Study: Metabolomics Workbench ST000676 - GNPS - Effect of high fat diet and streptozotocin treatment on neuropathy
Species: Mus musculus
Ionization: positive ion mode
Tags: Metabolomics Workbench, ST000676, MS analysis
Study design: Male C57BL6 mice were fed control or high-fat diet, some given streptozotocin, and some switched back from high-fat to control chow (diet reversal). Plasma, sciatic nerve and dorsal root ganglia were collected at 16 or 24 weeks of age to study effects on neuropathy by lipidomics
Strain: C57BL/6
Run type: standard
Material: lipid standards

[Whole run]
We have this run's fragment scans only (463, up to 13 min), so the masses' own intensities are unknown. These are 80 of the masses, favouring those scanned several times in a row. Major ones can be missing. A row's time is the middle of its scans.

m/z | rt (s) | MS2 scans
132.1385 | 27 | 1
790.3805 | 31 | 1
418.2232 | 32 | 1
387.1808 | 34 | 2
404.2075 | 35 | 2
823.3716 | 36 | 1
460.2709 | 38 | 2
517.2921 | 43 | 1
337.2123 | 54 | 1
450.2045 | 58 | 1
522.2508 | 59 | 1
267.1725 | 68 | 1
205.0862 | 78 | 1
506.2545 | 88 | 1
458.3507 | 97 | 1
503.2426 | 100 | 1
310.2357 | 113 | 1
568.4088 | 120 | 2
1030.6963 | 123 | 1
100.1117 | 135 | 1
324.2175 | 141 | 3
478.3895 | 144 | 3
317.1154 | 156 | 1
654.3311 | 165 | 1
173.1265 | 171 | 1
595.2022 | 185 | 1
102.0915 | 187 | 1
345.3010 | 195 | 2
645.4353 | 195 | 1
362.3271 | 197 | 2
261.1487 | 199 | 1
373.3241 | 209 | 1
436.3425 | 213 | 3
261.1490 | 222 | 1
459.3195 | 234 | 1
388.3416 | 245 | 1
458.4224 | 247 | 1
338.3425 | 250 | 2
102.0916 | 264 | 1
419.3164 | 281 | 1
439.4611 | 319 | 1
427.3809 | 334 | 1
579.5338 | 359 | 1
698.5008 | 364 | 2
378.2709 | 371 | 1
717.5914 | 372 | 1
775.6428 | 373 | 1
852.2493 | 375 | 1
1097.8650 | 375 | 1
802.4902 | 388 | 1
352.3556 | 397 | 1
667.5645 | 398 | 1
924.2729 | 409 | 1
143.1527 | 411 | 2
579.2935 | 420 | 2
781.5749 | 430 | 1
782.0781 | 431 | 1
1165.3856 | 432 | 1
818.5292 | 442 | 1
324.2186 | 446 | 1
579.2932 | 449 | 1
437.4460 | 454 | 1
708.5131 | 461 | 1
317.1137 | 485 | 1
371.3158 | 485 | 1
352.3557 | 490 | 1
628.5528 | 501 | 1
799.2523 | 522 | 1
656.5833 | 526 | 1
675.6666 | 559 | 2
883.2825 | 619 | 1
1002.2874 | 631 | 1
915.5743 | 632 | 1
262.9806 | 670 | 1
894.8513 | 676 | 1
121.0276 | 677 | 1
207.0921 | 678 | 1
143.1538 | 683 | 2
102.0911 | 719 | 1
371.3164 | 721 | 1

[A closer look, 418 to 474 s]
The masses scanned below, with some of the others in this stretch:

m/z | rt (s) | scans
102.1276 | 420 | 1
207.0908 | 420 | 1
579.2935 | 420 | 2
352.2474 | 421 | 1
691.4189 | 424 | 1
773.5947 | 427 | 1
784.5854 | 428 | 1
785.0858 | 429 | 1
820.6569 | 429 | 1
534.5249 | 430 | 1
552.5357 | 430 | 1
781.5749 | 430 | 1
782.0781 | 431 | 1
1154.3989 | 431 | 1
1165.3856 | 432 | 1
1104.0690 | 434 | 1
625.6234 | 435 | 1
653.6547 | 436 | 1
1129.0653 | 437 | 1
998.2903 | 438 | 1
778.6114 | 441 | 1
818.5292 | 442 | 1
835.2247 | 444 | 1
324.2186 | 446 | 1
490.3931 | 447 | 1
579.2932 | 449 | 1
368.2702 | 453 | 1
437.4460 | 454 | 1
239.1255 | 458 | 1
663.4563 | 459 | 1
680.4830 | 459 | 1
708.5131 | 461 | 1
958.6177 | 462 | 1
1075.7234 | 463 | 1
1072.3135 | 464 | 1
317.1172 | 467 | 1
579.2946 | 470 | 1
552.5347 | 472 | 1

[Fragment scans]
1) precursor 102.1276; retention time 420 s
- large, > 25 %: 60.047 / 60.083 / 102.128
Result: Tentative composition C6H16N+. Some main peaks are unassigned, so the spectrum may be mixed.

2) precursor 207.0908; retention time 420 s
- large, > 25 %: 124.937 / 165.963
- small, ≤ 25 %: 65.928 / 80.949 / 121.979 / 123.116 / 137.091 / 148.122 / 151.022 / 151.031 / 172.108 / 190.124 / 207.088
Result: Likely calcium adduct ion: CaC8H18NONa+.

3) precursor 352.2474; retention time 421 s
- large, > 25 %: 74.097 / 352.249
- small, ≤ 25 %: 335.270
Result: Ion formula C20H34NO4+; adduct and structure open. This scan alone may not settle the call.
Assigned peaks:
m/z 74.097 C4H12N+
m/z 352.249 C20H34NO4+ (precursor)

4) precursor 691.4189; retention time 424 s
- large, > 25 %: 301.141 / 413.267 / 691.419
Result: Tentative composition C40H60NaO8+. This scan alone may not settle the call.

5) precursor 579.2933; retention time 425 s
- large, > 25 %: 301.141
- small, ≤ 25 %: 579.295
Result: Tentative composition C32H44NaO8+. This scan alone may not settle the call.

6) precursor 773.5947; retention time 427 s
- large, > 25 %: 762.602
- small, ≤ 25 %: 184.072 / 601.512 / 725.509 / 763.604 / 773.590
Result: Tentative composition C45H82NaO8+. Another ion of the same compound would help confirm this. Some main peaks are unassigned, so the spectrum may be mixed.

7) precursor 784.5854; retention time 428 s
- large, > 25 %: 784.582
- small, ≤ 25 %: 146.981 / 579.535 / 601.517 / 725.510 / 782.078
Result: Tentative composition C42H84NNaO8P+. Likely class: Glycerophospholipids.
Assigned peaks:
m/z 146.981 C2H5NaO4P+
m/z 725.510 C39H75NaO8P+ (C3H9N lost)
m/z 784.582 C42H84NNaO8P+ (precursor)

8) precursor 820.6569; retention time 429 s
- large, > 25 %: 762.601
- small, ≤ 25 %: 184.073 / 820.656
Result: Tentative composition C47H92NNaO6P+. Another ion of the same compound would help confirm this. Some main peaks are unassigned, so the spectrum may be mixed.

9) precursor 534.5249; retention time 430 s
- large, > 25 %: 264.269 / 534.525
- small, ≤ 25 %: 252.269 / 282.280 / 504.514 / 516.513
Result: Ion formula C35H68NO2+; adduct and structure open. Likely class: Sphingolipids.
Assigned peaks:
m/z 252.269 C17H34N+
m/z 264.269 C18H34N+
m/z 282.280 C18H36NO+
m/z 504.514 C34H66NO+ (CH2O lost)
m/z 516.513 C35H66NO+ (H2O lost)
m/z 534.525 C35H68NO2+ (precursor)

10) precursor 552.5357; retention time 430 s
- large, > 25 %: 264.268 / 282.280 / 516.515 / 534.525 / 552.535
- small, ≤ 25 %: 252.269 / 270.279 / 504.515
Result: ceramide; Cer 18:1;O2/17:0; C35H69NO3; [M+H]+. Double-bond positions are not determined.
Assigned peaks:
m/z 252.269 C17H34N+
m/z 264.268 C18H34N+
m/z 270.279 C17H36NO+
m/z 282.280 C18H36NO+
m/z 504.515 C34H66NO+ (CH4O2 lost)
m/z 516.515 C35H66NO+ (2 H2O lost)
m/z 534.525 C35H68NO2+ (H2O lost)
m/z 552.535 C35H70NO3+ (precursor)

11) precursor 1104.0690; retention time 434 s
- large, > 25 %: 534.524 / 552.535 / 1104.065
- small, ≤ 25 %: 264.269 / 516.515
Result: Appears at about the same time as scan 10, and together they fit one molecule, C35H69NO3, as [M+H]+ there and [2M+H]+ here. The ion is then C70H139N2O6+.

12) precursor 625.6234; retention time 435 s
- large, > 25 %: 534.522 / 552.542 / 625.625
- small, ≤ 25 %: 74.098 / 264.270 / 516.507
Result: Ranked ion formulas (unconfirmed): C39H81N2O3+ 0.11. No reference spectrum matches.

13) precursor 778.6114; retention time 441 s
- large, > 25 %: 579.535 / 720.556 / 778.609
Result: Tentatively the lipid HexCer 38:1;O2 (C44H85NO8, [M+Na]+). Another ion of the same compound would help confirm this.

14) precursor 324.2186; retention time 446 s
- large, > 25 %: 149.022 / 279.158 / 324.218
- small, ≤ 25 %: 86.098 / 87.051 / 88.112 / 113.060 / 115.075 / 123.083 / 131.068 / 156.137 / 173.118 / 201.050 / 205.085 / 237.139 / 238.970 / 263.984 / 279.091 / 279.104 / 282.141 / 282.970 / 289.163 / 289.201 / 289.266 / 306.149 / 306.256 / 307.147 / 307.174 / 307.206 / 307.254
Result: Tentative composition C18H30NO4+. This scan alone may not settle the call.
Assigned peaks:
m/z 88.112 C5H14N+
m/z 113.060 C6H9O2+
m/z 115.075 C6H11O2+
m/z 149.022 C8H5O3+
m/z 156.137 C9H18NO+
m/z 173.118 C9H17O3+
m/z 279.158 C16H23O4+ (C2H7N lost)
m/z 324.218 C18H30NO4+ (precursor)

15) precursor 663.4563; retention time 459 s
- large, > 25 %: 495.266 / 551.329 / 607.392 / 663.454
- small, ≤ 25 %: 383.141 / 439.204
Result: [M+H]+ of Tris(2,4-di-tert-butylphenyl)phosphate (C42H63O4P); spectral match. CC(C)(C)c1ccc(OP(=O)(Oc2ccc(C(C)(C)C)cc2C(C)(C)C)Oc2ccc(C(C)(C)C)cc2C(C)(C)C)c(C(C)(C)C)c1. Class: Organic acids and derivatives > Organic phosphoric acids and derivatives.
Assigned peaks:
m/z 383.141 C22H24O4P+
m/z 439.204 C26H32O4P+
m/z 495.266 C30H40O4P+
m/z 551.329 C34H48O4P+
m/z 607.392 C38H56O4P+ (C4H8 lost)
m/z 663.454 C42H64O4P+ (precursor)

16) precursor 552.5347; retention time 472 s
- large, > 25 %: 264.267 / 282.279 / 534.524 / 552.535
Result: Fragments are those of a ceramide. Mass fits Cer 18:1;O2/17:0, C35H69NO3, as [M+H]+.
Assigned peaks:
m/z 264.267 C18H34N+
m/z 282.279 C18H36NO+
m/z 534.524 C35H68NO2+ (H2O lost)
m/z 552.535 C35H70NO3+ (precursor)

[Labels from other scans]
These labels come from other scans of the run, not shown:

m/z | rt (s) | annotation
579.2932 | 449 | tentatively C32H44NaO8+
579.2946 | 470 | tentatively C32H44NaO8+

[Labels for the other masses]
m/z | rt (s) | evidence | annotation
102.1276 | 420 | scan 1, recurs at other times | tentatively C6H16N+ (the spectrum may be mixed) (perhaps background, or a peak's tail)
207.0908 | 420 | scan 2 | probably a calcium adduct ion
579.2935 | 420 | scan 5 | tentatively C32H44NaO8+
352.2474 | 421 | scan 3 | probably C20H34NO4+
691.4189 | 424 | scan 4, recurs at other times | tentatively C40H60NaO8+ (perhaps background, or a peak's tail)
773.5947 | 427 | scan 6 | tentatively C45H82NaO8+ (the spectrum may be mixed)
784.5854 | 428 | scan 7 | tentatively C42H84NNaO8P+
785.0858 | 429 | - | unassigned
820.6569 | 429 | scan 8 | tentatively C47H92NNaO6P+ (the spectrum may be mixed)
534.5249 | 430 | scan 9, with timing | probably [M+H-H2O]+ of the molecule that gives 552.5357 (Cer 18:1;O2/17:0)
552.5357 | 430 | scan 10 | Cer 18:1;O2/17:0, C35H69NO3 [M+H]+
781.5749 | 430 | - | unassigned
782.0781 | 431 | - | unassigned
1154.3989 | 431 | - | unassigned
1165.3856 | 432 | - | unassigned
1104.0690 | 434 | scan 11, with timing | probably [2M+H]+ of the molecule that gives 552.5357 (Cer 18:1;O2/17:0)
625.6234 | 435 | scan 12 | unassigned
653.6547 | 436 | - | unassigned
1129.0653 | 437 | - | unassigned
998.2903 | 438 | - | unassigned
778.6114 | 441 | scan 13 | tentatively HexCer 38:1;O2, C44H85NO8 [M+Na]+
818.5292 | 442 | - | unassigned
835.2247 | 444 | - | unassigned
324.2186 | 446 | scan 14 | tentatively C18H30NO4+
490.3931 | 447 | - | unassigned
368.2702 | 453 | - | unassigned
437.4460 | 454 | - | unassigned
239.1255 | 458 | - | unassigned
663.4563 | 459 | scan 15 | putatively Tris(2,4-di-tert-butylphenyl)phosphate, C42H63O4P [M+H]+, usually a lab contaminant
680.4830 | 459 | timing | probably [M+NH4]+ of the molecule that gives 663.4563 (putatively Tris(2,4-di-tert-butylphenyl)phosphate), usually a lab contaminant
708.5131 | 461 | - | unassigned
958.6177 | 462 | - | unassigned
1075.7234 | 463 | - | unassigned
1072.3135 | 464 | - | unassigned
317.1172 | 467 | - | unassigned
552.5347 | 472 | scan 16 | Cer 18:1;O2/17:0, C35H69NO3 [M+H]+

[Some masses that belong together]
- At 430 s, 3 masses probably come from one molecule, Cer 18:1;O2/17:0 (C35H69NO3): 552.5357 [M+H]+, 534.5249 [M+H-H2O]+ and 1104.0690 [2M+H]+.
- At 459 s, 2 masses probably come from one molecule, putatively Tris(2,4-di-tert-butylphenyl)phosphate (C42H63O4P), usually a lab contaminant: 663.4563 [M+H]+ and 680.4830 [M+NH4]+.